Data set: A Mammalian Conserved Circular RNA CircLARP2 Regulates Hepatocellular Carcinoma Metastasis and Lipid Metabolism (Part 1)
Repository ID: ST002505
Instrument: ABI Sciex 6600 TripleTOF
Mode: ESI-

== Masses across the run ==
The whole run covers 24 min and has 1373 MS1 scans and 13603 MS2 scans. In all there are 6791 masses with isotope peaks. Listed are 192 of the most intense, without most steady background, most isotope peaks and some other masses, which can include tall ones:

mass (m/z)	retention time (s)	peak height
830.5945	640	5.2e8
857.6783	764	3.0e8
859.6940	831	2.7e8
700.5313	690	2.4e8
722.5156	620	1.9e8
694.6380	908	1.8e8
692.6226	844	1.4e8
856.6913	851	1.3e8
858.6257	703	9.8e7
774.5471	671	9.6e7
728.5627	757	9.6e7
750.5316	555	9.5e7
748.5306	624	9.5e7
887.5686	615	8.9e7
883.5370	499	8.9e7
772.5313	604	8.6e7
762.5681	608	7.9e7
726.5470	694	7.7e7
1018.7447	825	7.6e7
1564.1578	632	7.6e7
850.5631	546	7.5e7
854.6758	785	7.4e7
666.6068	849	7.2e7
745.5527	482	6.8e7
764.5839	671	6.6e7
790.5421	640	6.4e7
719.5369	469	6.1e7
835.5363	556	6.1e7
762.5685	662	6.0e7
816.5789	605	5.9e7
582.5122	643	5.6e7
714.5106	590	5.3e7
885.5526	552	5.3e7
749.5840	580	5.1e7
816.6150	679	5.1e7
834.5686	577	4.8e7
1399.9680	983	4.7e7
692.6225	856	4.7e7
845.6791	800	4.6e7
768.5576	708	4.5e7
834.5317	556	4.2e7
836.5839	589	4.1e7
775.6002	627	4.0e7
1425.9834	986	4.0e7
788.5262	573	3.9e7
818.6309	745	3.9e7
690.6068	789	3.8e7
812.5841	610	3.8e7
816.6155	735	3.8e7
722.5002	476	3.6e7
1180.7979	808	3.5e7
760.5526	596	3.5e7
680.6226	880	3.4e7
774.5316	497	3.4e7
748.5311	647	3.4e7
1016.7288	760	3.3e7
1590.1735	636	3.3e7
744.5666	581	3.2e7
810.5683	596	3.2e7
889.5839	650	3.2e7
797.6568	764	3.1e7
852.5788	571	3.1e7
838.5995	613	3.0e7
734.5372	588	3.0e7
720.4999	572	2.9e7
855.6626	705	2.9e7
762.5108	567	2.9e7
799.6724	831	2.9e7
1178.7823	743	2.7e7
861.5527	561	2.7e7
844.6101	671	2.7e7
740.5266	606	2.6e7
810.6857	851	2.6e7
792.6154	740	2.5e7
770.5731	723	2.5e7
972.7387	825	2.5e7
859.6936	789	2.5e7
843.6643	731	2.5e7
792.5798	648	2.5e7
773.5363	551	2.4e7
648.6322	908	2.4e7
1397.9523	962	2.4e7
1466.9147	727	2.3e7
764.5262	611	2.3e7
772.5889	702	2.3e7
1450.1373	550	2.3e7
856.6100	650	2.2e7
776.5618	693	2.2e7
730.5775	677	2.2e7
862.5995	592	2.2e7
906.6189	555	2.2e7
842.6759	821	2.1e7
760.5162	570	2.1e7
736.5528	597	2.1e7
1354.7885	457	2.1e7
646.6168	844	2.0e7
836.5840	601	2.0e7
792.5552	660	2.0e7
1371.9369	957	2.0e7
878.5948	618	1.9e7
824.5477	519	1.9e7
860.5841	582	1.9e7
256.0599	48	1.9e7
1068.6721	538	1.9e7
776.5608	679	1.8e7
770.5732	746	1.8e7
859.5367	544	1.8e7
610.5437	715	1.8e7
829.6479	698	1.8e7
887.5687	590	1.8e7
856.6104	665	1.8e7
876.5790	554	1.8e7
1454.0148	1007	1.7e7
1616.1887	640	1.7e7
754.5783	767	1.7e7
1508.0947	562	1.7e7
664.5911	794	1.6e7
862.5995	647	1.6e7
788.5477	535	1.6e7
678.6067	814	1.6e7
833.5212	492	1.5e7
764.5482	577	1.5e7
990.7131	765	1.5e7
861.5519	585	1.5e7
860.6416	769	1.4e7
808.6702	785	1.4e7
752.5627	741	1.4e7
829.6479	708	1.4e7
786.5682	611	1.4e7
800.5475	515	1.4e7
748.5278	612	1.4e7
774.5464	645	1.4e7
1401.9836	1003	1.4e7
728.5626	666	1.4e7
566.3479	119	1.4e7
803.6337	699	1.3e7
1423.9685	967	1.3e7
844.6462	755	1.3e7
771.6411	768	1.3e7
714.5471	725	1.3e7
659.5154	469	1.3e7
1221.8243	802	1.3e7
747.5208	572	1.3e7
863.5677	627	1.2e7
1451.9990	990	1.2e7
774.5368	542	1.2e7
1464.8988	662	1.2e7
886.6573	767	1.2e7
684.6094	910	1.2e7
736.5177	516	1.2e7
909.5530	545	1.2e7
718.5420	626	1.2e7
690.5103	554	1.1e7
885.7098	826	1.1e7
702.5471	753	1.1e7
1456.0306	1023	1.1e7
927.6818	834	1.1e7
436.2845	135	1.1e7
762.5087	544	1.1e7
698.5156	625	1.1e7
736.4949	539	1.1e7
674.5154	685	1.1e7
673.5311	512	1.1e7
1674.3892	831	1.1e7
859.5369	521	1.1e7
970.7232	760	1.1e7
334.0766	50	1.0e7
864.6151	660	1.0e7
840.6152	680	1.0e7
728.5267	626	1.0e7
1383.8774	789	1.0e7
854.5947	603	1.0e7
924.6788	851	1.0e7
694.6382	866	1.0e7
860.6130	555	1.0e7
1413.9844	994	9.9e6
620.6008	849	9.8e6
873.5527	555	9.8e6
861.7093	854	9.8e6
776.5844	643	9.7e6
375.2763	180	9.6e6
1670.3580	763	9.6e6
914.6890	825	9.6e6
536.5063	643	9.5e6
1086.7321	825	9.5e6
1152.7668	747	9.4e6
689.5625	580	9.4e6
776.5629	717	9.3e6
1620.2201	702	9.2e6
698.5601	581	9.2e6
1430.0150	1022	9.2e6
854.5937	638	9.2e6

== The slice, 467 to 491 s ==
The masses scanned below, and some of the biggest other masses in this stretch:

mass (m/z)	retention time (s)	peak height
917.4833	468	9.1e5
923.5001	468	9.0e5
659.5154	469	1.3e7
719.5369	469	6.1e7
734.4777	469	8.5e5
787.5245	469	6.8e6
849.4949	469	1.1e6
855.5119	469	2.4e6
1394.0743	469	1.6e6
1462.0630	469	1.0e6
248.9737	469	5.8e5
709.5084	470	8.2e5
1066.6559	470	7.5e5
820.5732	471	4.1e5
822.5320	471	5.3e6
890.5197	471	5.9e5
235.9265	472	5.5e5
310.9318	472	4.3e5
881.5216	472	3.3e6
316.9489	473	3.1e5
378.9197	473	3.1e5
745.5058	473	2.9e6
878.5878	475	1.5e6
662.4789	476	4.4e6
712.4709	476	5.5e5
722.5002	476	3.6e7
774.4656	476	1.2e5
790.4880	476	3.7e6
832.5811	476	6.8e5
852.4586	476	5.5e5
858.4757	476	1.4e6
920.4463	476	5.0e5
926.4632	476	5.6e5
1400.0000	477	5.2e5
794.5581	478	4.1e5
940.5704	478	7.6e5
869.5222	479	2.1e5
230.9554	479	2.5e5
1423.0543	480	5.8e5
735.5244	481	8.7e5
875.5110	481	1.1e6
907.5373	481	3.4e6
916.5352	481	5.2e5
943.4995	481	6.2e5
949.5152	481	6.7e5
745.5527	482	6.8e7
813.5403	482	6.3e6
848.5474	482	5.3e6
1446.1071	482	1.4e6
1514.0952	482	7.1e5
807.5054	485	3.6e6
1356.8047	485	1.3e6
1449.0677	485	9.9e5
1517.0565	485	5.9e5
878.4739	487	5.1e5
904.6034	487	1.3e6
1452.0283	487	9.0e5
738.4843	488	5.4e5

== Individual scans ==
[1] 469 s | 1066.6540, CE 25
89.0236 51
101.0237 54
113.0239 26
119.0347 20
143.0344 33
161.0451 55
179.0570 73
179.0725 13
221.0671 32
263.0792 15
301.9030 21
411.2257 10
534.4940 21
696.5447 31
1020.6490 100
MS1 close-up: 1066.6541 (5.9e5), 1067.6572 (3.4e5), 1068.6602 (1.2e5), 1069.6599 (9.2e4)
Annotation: The ion is C53H96NO20-. Likely class: Sphingolipids.
Peak formulas, by exact mass:
- m/z 101.0237 C4H5O3-
- m/z 113.0239 C5H5O3-
- m/z 119.0347 C4H7O4-
- m/z 143.0344 C6H7O4-
- m/z 161.0451 C6H9O5-
- m/z 179.0570 C6H11O6-
- m/z 179.0725 C10H11O3-
- m/z 221.0671 C8H13O7-
- m/z 411.2257 C18H35O10-
- m/z 696.5447 C40H74NO8-
- m/z 1020.6490 C52H94NO18- (CH2O2 lost)

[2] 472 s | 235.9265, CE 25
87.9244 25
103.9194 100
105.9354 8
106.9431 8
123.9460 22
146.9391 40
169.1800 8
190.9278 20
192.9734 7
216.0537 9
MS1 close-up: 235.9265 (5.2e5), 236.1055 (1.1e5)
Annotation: Likely inorganic or metal-containing ion.

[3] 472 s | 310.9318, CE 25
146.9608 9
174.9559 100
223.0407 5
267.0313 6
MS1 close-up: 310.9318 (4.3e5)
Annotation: Likely inorganic or metal-containing ion.

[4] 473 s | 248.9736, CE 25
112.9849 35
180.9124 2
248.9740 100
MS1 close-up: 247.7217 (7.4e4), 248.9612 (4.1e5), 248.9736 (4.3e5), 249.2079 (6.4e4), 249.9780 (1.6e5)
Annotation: Likely inorganic or metal-containing ion. A better scan would help confirm this. The spectrum may be mixed.

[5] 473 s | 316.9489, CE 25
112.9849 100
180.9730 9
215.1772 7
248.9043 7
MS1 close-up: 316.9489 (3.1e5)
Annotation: Likely inorganic or metal-containing ion.

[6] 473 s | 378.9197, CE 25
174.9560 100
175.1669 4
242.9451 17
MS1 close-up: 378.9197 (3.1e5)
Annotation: Likely inorganic or metal-containing ion. A better scan would help confirm this.

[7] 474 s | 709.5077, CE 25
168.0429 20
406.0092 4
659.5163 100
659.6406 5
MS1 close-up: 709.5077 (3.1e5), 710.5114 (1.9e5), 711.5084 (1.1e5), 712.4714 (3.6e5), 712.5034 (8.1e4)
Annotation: Tentative composition C37H75ClN2O6P-.

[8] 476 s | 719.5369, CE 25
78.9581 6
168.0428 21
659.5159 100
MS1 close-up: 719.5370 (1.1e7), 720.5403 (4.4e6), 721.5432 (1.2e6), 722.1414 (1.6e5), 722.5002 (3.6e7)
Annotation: Appears at about the same time as scan 7, and together they fit one molecule, C37H75N2O6P, as [M+Cl]- there and [M+HCOO]- here. Likely the lipid SM 32:1;O2 (C37H75N2O6P, [M+HCOO]-).
Peak formulas, by exact mass:
- m/z 168.0428 C4H11NO4P-
- m/z 659.5159 C36H72N2O6P- (C2H4O2 lost)

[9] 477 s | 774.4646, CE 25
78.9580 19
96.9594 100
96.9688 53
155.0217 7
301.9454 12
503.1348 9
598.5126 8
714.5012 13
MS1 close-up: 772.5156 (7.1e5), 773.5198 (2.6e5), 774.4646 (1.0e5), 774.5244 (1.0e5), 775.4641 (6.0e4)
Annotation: Tentative composition C38H75Cl2NO8P-. This ion alone may not settle the call. Much of the strong signal is not assigned to this ion.

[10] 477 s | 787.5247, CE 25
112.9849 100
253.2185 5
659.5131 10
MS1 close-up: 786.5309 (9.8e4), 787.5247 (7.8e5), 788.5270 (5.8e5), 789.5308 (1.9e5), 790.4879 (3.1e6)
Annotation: Comes out with scan 8, and the two masses fit one molecule, C37H75N2O6P, as [M+HCOO]- there and [M+HCOO+HCOONa]- here. The ion is then C39H77N2NaO10P-.

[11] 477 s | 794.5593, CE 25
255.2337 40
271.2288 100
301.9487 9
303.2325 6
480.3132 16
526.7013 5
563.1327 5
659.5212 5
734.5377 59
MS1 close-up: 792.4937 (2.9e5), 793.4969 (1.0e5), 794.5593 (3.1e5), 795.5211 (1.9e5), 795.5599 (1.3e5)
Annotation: Tentative composition C41H81NO11P-.
Peak formulas, by exact mass:
- m/z 255.2337 C16H31O2-
- m/z 271.2288 C16H31O3-
- m/z 734.5377 C39H77NO9P- (C2H4O2 lost)

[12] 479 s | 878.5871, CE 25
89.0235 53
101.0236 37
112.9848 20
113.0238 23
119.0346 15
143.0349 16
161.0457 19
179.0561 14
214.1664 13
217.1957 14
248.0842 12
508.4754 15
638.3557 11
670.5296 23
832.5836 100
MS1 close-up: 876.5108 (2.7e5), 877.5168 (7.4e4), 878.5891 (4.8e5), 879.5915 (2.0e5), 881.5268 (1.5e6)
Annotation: The ion is C45H84NO15-. Likely class: Sphingolipids.
Peak formulas, by exact mass:
- m/z 113.0238 C5H5O3-
- m/z 119.0346 C4H7O4-
- m/z 143.0349 C6H7O4-
- m/z 161.0457 C6H9O5-
- m/z 179.0561 C6H11O6-
- m/z 248.0842 C17H12O2-•
- m/z 508.4754 C32H62NO3-
- m/z 670.5296 C38H72NO8-
- m/z 832.5836 C44H82NO13- (CH2O2 lost)

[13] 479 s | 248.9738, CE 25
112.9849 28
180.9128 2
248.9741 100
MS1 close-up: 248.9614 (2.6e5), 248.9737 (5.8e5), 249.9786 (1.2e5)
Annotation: Likely inorganic or metal-containing ion.

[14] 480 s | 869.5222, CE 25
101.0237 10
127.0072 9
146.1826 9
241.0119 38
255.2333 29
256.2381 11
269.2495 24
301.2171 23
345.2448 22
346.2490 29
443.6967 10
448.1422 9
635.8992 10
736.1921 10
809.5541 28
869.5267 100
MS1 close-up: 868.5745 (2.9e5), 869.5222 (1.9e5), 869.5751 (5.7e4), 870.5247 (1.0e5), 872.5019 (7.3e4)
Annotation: Lipid: PI 17:0_20:5 (C46H79O13P, [M-H]-).
Peak formulas, by exact mass:
- m/z 241.0119 C6H10O8P-
- m/z 255.2333 C16H31O2-
- m/z 269.2495 C17H33O2-
- m/z 345.2448 C22H33O3-
- m/z 869.5267 C46H78O13P- (precursor)

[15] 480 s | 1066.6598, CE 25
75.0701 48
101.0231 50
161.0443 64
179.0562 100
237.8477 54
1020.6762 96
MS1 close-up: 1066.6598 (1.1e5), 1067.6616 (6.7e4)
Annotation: The ion is C53H96NO20-. A better scan would help confirm this.

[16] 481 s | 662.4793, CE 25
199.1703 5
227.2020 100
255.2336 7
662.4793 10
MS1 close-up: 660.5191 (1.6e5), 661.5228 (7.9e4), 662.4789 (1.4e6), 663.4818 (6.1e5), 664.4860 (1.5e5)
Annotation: The ion is C35H69NO8P-. Likely class: Glycerophospholipids.
Peak formulas, by exact mass:
- m/z 199.1703 C12H23O2-
- m/z 227.2020 C14H27O2-
- m/z 255.2336 C16H31O2-
- m/z 662.4793 C35H69NO8P- (precursor)

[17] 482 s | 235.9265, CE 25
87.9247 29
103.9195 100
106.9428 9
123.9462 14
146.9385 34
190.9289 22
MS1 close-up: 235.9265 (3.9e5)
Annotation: Likely inorganic or metal-containing ion.

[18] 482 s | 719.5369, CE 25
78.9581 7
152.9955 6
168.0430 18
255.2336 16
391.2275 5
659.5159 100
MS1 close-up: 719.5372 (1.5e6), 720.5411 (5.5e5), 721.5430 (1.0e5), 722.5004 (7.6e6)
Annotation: Appears at about the same time as scan 7, and the two masses fit one molecule, C37H75N2O6P, as [M+Cl]- there and [M+HCOO]- here. Level 3: SM 32:1;O2 | C37H75N2O6P | [M+HCOO]-.
Peak formulas, by exact mass:
- m/z 168.0430 C4H11NO4P-
- m/z 255.2336 C16H31O2-
- m/z 391.2275 C19H36O6P-
- m/z 659.5159 C36H72N2O6P- (C2H4O2 lost)

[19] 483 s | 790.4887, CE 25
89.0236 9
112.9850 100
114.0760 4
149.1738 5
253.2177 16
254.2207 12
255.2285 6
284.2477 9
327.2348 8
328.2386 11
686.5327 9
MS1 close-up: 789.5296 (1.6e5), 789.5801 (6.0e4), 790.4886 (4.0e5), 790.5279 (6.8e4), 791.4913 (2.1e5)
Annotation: The ion is C38H74NNaO12P-. This ion alone may not settle the call.
Peak formulas, by exact mass:
- m/z 112.9850 C2H2NaO4-
- m/z 253.2177 C16H29O2-
- m/z 327.2348 C22H31O2-

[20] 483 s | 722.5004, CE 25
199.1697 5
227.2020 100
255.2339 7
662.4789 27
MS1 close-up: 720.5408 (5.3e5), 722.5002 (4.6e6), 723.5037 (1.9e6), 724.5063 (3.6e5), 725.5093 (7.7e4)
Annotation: [M+HCOO]- of PC 14:0_14:0, C36H72NO8P (rule-based lipid annotation).
Peak formulas, by exact mass:
- m/z 227.2020 C14H27O2-
- m/z 255.2339 C16H31O2-
- m/z 662.4789 C35H69NO8P- (C2H4O2 lost)

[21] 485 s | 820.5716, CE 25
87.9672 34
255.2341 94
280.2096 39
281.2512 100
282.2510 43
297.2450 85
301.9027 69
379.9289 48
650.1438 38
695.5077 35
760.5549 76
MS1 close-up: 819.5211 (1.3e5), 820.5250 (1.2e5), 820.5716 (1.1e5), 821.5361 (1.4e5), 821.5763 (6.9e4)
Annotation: Tentative composition C43H83NO11P-. A better scan would help confirm this. The spectrum may be mixed.

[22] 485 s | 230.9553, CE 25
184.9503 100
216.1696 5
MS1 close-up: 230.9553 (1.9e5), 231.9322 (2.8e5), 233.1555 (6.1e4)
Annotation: Likely inorganic or metal-containing ion.

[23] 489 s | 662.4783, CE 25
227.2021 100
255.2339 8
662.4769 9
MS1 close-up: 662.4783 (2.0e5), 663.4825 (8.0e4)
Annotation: Comes out with scan 20, whose fragments include this mass, so it may be a piece broken off in the ion source. From this scan alone: Likely formula C35H70NO8P ([M-H]-, ion C35H69NO8P-). Likely class: Glycerophospholipids.
Peak formulas, by exact mass:
- m/z 227.2021 C14H27O2-
- m/z 255.2339 C16H31O2-
- m/z 662.4769 C35H69NO8P- (precursor)

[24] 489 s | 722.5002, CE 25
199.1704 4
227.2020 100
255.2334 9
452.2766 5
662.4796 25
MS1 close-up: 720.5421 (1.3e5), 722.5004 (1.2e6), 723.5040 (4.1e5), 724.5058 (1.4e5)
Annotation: The fragments point to phosphatidylcholine: PC 14:0_14:0, C36H72NO8P, [M+HCOO]-.
Peak formulas, by exact mass:
- m/z 199.1704 C12H23O2-
- m/z 227.2020 C14H27O2-
- m/z 255.2334 C16H31O2-
- m/z 662.4796 C35H69NO8P- (C2H4O2 lost)

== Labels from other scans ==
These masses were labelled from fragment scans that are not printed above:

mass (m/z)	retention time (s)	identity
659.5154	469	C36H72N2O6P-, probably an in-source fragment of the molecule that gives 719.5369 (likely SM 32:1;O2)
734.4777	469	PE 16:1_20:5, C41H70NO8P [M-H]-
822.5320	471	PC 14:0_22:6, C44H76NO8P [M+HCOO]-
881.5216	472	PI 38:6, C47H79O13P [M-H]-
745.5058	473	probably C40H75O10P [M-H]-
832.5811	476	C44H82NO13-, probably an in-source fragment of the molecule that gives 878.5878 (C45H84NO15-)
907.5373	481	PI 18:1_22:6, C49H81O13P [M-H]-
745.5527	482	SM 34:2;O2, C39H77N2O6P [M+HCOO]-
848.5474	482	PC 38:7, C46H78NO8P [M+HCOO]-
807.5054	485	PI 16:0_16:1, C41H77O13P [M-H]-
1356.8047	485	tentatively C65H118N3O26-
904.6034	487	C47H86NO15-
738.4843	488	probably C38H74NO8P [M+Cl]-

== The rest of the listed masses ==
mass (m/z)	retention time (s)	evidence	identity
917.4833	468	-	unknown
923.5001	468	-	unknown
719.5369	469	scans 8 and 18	likely SM 32:1;O2, C37H75N2O6P [M+HCOO]-
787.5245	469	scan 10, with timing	probably [M+HCOO+HCOONa]- of the molecule that gives 719.5369 (likely SM 32:1;O2)
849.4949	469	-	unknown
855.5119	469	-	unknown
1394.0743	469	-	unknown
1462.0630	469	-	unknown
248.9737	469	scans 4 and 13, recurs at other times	probably an inorganic or metal-containing ion (perhaps background, or a peak's tail)
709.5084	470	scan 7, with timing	probably [M+Cl]- of the molecule that gives 719.5369 (likely SM 32:1;O2)
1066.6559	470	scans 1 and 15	C53H96NO20-
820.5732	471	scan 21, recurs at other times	tentatively C43H83NO11P- (the spectrum may be mixed) (perhaps background, or a peak's tail)
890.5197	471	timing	probably [M+HCOO+HCOONa]- of the molecule that gives 822.5320 (PC 14:0_22:6)
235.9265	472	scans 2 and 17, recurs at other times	probably an inorganic or metal-containing ion (perhaps background, or a peak's tail)
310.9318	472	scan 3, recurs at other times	probably an inorganic or metal-containing ion (perhaps background, or a peak's tail)
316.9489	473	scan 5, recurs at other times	probably an inorganic or metal-containing ion (perhaps background, or a peak's tail)
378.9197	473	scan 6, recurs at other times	probably an inorganic or metal-containing ion (perhaps background, or a peak's tail)
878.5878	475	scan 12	C45H84NO15-
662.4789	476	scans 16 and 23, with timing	C35H69NO8P-, probably an in-source fragment of the molecule that gives 722.5002 (PC 14:0_14:0)
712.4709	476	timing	probably [M+Cl]- of the molecule that gives 722.5002 (PC 14:0_14:0)
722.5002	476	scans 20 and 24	PC 14:0_14:0, C36H72NO8P [M+HCOO]-
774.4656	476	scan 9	tentatively C38H75Cl2NO8P- (the spectrum may be mixed)
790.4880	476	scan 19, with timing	probably [M+HCOO+HCOONa]- of the molecule that gives 722.5002 (PC 14:0_14:0)
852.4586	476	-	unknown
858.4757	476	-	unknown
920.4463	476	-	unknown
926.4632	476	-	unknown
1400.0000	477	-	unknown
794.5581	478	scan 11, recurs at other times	tentatively C41H81NO11P- (perhaps background, or a peak's tail)
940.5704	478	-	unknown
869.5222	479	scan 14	PI 17:0_20:5, C46H79O13P [M-H]-
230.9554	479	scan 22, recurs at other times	probably an inorganic or metal-containing ion (perhaps background, or a peak's tail)
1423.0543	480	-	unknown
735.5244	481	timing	probably [M+Cl]- of the molecule that gives 745.5527 (SM 34:2;O2)
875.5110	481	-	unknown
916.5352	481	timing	probably [M+HCOO+HCOONa]- of the molecule that gives 848.5474 (PC 38:7)
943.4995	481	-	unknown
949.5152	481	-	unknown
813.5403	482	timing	probably [M+HCOO+HCOONa]- of the molecule that gives 745.5527 (SM 34:2;O2)
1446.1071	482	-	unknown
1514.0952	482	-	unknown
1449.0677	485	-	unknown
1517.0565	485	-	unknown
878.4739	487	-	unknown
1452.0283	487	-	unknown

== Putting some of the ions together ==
- At 469 s, 4 masses probably come from one molecule, likely SM 32:1;O2 (C37H75N2O6P): 719.5369 [M+HCOO]-, 709.5084 [M+Cl]-, 787.5245 [M+HCOO+HCOONa]- and 659.5154 fragment.
- At 471 s, 2 masses probably come from one molecule, PC 14:0_22:6 (C44H76NO8P): 822.5320 [M+HCOO]- and 890.5197 [M+HCOO+HCOONa]-.
- At 476 s, 4 masses probably come from one molecule, PC 14:0_14:0 (C36H72NO8P): 722.5002 [M+HCOO]-, 712.4709 [M+Cl]-, 790.4880 [M+HCOO+HCOONa]- and 662.4789 fragment.
- At 482 s, 3 masses probably come from one molecule, SM 34:2;O2 (C39H77N2O6P): 745.5527 [M+HCOO]-, 735.5244 [M+Cl]- and 813.5403 [M+HCOO+HCOONa]-.
- At 482 s, 2 masses probably come from one molecule, PC 38:7 (C46H78NO8P): 848.5474 [M+HCOO]- and 916.5352 [M+HCOO+HCOONa]-.